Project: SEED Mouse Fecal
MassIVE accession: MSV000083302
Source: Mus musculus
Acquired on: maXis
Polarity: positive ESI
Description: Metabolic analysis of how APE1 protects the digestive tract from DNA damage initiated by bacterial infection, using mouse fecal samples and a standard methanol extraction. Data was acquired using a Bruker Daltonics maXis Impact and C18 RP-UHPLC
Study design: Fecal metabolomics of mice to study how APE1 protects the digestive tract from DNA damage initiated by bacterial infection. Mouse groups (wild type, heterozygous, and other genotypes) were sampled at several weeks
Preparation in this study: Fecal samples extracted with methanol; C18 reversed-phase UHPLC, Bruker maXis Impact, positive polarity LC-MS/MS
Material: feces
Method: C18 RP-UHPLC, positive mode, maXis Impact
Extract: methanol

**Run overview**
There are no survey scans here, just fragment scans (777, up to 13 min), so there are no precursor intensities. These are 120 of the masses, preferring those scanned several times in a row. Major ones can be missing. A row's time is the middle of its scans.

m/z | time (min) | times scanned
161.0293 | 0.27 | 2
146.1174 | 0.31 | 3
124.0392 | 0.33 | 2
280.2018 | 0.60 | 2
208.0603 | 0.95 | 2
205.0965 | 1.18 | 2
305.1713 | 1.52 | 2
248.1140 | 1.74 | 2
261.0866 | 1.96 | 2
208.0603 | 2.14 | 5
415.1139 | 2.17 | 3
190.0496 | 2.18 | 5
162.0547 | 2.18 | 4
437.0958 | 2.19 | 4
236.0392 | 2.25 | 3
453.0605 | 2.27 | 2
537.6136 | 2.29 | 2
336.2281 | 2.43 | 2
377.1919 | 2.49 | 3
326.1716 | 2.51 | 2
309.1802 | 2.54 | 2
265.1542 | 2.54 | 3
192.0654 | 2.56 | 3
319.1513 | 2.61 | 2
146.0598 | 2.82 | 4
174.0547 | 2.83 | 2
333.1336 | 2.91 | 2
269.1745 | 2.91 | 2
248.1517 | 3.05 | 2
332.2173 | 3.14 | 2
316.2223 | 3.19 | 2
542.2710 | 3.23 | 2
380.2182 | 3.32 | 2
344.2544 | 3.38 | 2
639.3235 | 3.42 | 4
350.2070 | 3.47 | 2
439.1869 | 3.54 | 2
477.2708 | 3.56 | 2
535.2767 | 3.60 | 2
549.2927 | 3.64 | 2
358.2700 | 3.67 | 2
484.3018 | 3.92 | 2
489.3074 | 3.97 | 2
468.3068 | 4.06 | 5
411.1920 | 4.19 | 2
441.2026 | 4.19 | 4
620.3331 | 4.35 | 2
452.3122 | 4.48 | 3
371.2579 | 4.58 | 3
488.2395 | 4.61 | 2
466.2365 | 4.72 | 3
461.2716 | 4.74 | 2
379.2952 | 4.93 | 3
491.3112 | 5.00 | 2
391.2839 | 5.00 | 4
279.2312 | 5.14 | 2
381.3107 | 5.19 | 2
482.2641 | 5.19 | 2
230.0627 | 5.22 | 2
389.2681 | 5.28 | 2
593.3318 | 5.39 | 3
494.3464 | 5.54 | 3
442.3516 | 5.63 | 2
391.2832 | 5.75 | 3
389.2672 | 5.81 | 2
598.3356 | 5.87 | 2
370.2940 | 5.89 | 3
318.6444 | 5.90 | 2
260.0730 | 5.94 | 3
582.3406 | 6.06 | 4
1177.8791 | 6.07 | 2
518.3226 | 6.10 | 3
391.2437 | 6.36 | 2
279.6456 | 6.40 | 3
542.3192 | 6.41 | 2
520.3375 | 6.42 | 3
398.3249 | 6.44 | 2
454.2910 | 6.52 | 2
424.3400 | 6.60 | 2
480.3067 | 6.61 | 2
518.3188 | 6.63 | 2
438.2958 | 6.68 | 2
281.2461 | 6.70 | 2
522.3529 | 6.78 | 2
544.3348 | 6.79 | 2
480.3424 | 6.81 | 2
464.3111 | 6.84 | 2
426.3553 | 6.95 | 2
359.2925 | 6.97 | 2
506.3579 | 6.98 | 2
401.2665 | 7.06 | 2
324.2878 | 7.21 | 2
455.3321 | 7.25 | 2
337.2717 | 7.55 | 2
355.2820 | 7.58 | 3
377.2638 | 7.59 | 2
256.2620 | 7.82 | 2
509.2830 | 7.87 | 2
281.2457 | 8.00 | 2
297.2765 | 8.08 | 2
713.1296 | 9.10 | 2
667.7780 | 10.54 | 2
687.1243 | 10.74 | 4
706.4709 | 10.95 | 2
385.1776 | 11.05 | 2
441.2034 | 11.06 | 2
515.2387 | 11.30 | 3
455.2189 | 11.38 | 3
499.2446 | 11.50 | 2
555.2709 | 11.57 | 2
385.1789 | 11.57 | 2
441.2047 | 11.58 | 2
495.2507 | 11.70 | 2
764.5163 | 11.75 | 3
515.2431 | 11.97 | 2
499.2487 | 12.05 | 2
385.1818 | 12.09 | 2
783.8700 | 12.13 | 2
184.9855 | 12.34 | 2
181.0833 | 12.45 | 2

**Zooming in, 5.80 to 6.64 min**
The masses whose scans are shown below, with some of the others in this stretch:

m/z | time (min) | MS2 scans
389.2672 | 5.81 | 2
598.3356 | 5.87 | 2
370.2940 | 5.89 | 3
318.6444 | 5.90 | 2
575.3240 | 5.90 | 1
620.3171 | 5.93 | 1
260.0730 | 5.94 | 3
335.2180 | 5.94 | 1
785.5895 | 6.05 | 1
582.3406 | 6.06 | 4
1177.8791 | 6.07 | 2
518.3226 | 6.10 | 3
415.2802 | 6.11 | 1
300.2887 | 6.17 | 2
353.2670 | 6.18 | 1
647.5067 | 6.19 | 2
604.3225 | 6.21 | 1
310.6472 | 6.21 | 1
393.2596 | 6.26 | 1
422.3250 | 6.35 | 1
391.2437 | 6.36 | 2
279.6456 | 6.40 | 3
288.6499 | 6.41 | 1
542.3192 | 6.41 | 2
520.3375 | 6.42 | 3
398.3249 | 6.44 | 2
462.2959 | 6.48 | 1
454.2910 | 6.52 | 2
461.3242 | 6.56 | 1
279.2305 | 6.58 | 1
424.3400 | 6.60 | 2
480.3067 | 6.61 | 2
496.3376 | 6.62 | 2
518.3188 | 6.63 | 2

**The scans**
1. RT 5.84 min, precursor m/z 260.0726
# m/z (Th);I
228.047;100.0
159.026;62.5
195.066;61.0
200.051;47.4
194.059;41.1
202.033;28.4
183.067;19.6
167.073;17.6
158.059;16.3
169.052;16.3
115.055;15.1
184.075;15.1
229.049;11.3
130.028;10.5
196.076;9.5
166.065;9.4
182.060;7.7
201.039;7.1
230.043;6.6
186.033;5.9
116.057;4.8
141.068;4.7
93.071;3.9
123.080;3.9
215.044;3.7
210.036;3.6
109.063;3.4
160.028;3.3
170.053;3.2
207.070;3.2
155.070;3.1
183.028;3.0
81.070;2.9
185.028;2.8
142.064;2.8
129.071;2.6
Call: Tentative composition C14H14NO2S+. Estimated probability 0.89.
Fragment ions: 228.047: C13H10NOS+ (loss of CH4O); 202.033: C11H8NOS+ (loss of C3H6O); 200.051: C12H10NS+ (loss of C2H4O2); 196.076: C13H10NO+ (loss of CH4OS); 194.059: C13H8NO+; 184.075: C12H10NO+ (loss of C2H4OS); 182.060: C12H8NO+ (loss of C2H6OS); 166.065: C12H8N+ (loss of C2H6O2S); 159.026: C10H7S+; 158.059: C10H8NO+; 141.068: C11H9+; 115.055: C9H7+

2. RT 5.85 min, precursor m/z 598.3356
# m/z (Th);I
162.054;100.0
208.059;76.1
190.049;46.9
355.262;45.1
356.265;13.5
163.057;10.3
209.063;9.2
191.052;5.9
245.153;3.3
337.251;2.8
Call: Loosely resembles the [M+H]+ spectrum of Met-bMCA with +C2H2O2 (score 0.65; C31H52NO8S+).

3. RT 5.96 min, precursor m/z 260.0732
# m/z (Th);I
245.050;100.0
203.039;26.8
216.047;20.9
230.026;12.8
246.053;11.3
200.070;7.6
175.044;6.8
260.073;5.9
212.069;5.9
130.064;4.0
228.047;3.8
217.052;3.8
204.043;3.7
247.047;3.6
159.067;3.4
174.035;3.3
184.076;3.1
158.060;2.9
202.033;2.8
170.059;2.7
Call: C14H14NO2S+; most likely C14H13NO2S as [M+H]+. No structure assigned. Estimated probability 0.88.
Fragment ions: 260.073: precursor; 230.026: C12H8NO2S+ (loss of C2H6); 216.047: C12H10NOS+ (loss of C2H4O); 212.069: C13H10NO2+ (loss of CH4S); 200.070: C12H10NO2+ (loss of C2H4S)

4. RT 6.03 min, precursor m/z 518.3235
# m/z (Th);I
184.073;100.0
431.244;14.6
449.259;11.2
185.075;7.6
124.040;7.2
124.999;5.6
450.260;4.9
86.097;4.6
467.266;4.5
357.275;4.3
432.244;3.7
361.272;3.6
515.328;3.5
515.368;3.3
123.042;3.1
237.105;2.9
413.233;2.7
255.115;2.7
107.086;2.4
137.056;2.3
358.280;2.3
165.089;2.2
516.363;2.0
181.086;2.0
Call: Tentatively the lipid LPC 18:3 or its isomer PC O-18:3 (C26H48NO7P, [M+H]+). Estimated probability 0.60.
Fragment ions: 357.275: C24H37O2+; 184.073: C5H15NO4P+; 124.999: C2H6O4P+; 124.040: C6H6NO2+; 86.097: C5H12N+

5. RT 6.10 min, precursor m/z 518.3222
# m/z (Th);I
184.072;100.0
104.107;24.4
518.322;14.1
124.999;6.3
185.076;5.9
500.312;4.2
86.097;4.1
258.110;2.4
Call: Fragments are those of a lysophosphatidylcholine. Mass fits LPC 18:3, C26H48NO7P, as [M+H]+.
Fragment ions: 518.322: precursor; 500.312: C26H47NO6P+ (loss of H2O); 184.072: C5H15NO4P+; 124.999: C2H6O4P+; 104.107: C5H14NO+; 86.097: C5H12N+

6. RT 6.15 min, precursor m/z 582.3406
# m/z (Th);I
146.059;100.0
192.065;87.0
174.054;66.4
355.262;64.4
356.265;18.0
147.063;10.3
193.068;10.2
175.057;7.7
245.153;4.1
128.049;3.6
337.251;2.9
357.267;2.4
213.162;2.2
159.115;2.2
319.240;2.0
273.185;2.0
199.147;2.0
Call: Tentative composition C34H48NO7+. This ion alone may not settle the call. Estimated probability 0.80.
Fragment ions: 355.262: C24H35O2+; 245.153: C16H21O2+; 192.065: C10H10NO3+; 174.054: C10H8NO2+; 146.059: C9H8NO+

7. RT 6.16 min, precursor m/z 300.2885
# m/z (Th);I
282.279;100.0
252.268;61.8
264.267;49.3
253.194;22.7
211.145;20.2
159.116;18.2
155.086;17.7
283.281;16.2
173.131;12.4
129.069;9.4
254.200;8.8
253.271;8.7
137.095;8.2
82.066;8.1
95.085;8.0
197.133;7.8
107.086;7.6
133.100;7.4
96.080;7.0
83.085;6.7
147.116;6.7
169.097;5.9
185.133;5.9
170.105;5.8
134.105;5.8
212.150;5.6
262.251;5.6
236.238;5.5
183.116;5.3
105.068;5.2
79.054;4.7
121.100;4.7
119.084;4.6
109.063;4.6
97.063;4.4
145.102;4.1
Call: Tentatively the lipid SPB 18:1;O2 (C18H37NO2, [M+H]+). Estimated probability 0.58.
Fragment ions: 282.279: C18H36NO+ (loss of H2O); 264.267: C18H34N+ (loss of 2 H2O); 252.268: C17H34N+ (loss of CH4O2); 236.238: C16H30N+; 147.116: C11H15+; 137.095: C9H13O+; 133.100: C10H13+; 121.100: C9H13+; 119.084: C9H11+; 109.063: C7H9O+; 107.086: C8H11+; 105.068: C8H9+; 97.063: C6H9O+; 96.080: C6H10N+; 95.085: C7H11+; 83.085: C6H11+; 82.066: C5H8N+; 79.054: C6H7+

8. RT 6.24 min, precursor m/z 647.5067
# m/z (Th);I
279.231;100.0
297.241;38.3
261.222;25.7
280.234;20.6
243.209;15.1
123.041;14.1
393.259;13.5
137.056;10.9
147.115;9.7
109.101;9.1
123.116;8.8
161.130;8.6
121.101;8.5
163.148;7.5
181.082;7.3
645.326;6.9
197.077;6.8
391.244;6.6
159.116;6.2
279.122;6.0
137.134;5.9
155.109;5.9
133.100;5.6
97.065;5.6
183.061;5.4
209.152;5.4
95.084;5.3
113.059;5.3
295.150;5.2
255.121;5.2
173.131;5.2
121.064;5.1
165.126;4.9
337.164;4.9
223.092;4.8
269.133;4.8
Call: Tentative composition C36H71O9+. This scan alone may not settle the call. Estimated probability 0.74.
Fragment ions: 297.241: C18H33O3+; 279.231: C18H31O2+; 279.122: C15H19O5+; 261.222: C18H29O+; 255.121: C13H19O5+; 243.209: C18H27+; 209.152: C13H21O2+; 173.131: C13H17+; 165.126: C11H17O+; 163.148: C12H19+; 159.116: C12H15+; 147.115: C11H15+; 133.100: C10H13+; 123.116: C9H15+; 121.101: C9H13+; 121.064: C8H9O+; 113.059: C6H9O2+; 109.101: C8H13+; 97.065: C6H9O+; 95.084: C7H11+
Structure candidates for C36H70O9 [M+H]+, most likely first: 10% O=C(O)CCCCCCCC(O)C(O)CCCCCCCCOC(=O)CCCCCCCC(O)C(O)CCCCCCCCO; 90% not listed

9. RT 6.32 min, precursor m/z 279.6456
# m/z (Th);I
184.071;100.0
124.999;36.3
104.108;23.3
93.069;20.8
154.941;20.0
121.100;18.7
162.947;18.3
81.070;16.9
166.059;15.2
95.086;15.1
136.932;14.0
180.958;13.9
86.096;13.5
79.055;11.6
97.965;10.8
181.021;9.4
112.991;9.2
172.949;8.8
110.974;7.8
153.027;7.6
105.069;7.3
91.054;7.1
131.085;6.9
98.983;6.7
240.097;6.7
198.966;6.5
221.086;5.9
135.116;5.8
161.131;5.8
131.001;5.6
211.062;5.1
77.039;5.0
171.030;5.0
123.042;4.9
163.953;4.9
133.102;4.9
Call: Fragments with one fitting formula: 79.055 C6H7+.

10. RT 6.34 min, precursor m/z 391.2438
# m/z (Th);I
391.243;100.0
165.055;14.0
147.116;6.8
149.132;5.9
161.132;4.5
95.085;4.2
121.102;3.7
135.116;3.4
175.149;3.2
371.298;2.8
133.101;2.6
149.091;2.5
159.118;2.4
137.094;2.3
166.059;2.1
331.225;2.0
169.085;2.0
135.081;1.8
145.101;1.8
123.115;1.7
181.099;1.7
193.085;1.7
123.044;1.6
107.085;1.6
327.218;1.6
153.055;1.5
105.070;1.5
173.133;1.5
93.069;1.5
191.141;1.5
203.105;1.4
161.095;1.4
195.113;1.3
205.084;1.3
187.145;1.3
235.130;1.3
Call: Tentative composition C23H35O5+. This scan alone may not settle the call. Estimated probability 0.88.
Fragment ions: 391.243: precursor; 331.225: C21H31O3+ (loss of C2H4O2); 327.218: C18H31O5+ (loss of C5H4); 235.130: C14H19O3+; 205.084: C12H13O3+; 203.105: C13H15O2+; 193.085: C11H13O3+; 191.141: C13H19O+; 187.145: C14H19+; 181.099: C14H13+; 175.149: C13H19+; 173.133: C13H17+; 169.085: C9H13O3+; 165.055: C9H9O3+; 161.132: C12H17+; 161.095: C11H13O+; 159.118: C12H15+; 153.055: C8H9O3+; 149.132: C11H17+; 147.116: C11H15+; 145.101: C11H13+; 135.116: C10H15+; 135.081: C9H11O+; 133.101: C10H13+; 123.115: C9H15+; 123.044: C7H7O2+; 121.102: C9H13+; 107.085: C8H11+; 105.070: C8H9+; 95.085: C7H11+; 93.069: C7H9+

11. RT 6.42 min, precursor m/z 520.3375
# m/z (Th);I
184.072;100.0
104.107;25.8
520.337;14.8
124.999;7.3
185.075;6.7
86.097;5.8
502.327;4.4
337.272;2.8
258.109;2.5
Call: [M+H]+ of LPC 18:2, C26H50NO7P (rule-based lipid annotation).
Fragment ions: 520.337: precursor; 502.327: C26H49NO6P+ (loss of H2O); 184.072: C5H15NO4P+; 124.999: C2H6O4P+; 104.107: C5H14NO+; 86.097: C5H12N+

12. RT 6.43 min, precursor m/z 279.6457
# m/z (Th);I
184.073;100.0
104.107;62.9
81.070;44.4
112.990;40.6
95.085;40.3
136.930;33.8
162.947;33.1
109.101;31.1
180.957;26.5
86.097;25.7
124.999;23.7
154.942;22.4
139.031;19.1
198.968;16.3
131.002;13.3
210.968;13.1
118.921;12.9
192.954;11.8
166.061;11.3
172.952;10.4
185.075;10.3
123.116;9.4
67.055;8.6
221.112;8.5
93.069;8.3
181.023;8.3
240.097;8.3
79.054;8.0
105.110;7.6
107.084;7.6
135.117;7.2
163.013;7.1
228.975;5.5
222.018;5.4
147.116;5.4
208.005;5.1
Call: Fragments with one fitting formula: 67.055 C5H7+.

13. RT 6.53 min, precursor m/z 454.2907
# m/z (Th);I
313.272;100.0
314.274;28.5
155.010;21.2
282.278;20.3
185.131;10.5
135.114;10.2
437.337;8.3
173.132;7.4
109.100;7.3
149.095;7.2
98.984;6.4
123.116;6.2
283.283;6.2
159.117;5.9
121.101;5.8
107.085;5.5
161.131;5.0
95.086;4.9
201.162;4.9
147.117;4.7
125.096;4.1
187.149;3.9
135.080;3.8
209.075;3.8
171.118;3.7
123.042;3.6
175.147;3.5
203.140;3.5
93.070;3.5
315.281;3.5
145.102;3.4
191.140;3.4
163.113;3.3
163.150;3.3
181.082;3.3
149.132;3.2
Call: lysophosphatidylethanolamine; LPE 16:0; C21H44NO7P; [M+H]+. The spectrum gives chain length, not branching or attachment site.
Fragment ions: 313.272: C19H37O3+; 282.278: C18H36NO+; 201.162: C15H21+; 185.131: C14H17+; 173.132: C13H17+; 161.131: C12H17+; 159.117: C12H15+; 155.010: C3H8O5P+; 149.095: C10H13O+; 147.117: C11H15+; 125.096: C8H13O+; 123.116: C9H15+; 121.101: C9H13+; 109.100: C8H13+; 107.085: C8H11+; 98.984: H4O4P+; 95.086: C7H11+

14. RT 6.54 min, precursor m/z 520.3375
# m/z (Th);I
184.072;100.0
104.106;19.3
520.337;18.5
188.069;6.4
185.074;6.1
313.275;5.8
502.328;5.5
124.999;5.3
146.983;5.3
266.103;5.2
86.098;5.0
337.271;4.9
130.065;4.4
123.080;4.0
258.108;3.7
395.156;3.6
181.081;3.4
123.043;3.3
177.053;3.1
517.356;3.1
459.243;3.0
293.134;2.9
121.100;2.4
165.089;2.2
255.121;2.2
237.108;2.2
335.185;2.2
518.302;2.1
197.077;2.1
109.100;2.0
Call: Tentatively the lipid LPC 18:2 (C26H50NO7P, [M+H]+). Estimated probability 0.63.
Fragment ions: 520.337: precursor; 502.328: C26H49NO6P+ (loss of H2O); 337.271: C21H37O3+; 313.275: C19H37O3+; 184.072: C5H15NO4P+; 146.983: C4H4O4P+; 130.065: C9H8N+; 124.999: C2H6O4P+; 104.106: C5H14NO+; 86.098: C5H12N+

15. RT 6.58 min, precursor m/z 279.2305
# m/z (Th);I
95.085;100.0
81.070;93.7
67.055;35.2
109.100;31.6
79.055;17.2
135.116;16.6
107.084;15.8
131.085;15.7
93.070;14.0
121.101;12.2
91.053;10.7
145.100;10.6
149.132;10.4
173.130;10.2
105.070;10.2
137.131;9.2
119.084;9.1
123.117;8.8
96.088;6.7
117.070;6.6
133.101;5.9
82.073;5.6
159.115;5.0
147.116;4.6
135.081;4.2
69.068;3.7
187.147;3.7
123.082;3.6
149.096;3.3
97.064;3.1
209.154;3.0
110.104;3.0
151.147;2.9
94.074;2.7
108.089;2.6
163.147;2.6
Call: Ion formula C18H31O2+; adduct and structure open. Estimated probability 1.00. Class: Fatty Acyls.
Fragment ions: 149.132: C11H17+; 147.116: C11H15+; 145.100: C11H13+; 137.131: C10H17+; 135.116: C10H15+; 135.081: C9H11O+; 133.101: C10H13+; 131.085: C10H11+; 123.117: C9H15+; 121.101: C9H13+; 119.084: C9H11+; 117.070: C9H9+; 109.100: C8H13+; 107.084: C8H11+; 105.070: C8H9+; 95.085: C7H11+; 93.070: C7H9+; 91.053: C7H7+; 81.070: C6H9+; 79.055: C6H7+; 67.055: C5H7+

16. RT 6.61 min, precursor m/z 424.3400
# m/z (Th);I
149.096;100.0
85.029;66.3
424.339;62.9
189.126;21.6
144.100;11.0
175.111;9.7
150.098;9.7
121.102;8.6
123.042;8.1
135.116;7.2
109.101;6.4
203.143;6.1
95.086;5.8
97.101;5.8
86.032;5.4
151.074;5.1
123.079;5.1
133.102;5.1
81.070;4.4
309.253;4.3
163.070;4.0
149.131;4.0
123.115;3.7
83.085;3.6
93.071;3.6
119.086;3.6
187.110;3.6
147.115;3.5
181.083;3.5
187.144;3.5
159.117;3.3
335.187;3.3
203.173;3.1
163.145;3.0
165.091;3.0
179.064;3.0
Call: Ion formula C25H46NO4+; adduct and structure open. Estimated probability 0.96. Class: Fatty Acyls. This scan alone may not settle the call.
Fragment ions: 424.339: precursor; 203.143: C14H19O+; 189.126: C13H17O+; 175.111: C12H15O+; 151.074: C9H11O2+; 149.096: C10H13O+; 144.100: C7H14NO2+; 135.116: C10H15+; 133.102: C10H13+; 123.079: C8H11O+; 123.042: C7H7O2+; 121.102: C9H13+; 109.101: C8H13+; 97.101: C7H13+; 95.086: C7H11+; 85.029: C4H5O2+; 81.070: C6H9+

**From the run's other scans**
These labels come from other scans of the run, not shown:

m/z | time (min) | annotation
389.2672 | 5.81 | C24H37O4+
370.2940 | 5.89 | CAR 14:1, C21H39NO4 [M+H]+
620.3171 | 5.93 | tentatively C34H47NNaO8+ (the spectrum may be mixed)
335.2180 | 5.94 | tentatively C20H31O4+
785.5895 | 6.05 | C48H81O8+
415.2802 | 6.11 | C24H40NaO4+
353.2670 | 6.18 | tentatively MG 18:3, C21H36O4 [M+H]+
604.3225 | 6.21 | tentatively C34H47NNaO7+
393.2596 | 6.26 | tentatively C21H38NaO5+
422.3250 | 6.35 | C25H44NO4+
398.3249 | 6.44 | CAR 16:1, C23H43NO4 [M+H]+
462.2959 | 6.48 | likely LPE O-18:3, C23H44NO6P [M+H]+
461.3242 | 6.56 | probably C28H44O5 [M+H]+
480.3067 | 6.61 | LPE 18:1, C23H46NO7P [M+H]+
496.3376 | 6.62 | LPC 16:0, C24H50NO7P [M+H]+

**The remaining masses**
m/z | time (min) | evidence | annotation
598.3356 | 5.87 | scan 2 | unknown
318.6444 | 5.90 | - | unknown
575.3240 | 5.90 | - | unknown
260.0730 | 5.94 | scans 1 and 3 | probably C14H13NO2S [M+H]+
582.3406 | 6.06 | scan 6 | tentatively C34H48NO7+
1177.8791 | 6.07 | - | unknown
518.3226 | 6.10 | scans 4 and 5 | LPC 18:3, C26H48NO7P [M+H]+
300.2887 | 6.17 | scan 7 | tentatively SPB 18:1;O2, C18H37NO2 [M+H]+
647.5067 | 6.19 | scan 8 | tentatively C36H71O9+
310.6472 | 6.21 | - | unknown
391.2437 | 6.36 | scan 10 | tentatively C23H35O5+
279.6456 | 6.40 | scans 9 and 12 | unknown
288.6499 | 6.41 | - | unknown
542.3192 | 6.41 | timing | probably [M+Na]+ of the molecule that gives 520.3375 (LPC 18:2)
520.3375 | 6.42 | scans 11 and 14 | LPC 18:2, C26H50NO7P [M+H]+
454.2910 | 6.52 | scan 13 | LPE 16:0, C21H44NO7P [M+H]+
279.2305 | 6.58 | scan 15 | C18H31O2+
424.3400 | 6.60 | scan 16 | probably C25H46NO4+
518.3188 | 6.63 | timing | probably [M+Na]+ of the molecule that gives 496.3376 (LPC 16:0)

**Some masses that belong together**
- At 6.42 min, 2 masses probably come from one molecule, LPC 18:2 (C26H50NO7P): 520.3375 [M+H]+ and 542.3192 [M+Na]+.
- At 6.62 min, 2 masses probably come from one molecule, LPC 16:0 (C24H50NO7P): 496.3376 [M+H]+ and 518.3188 [M+Na]+.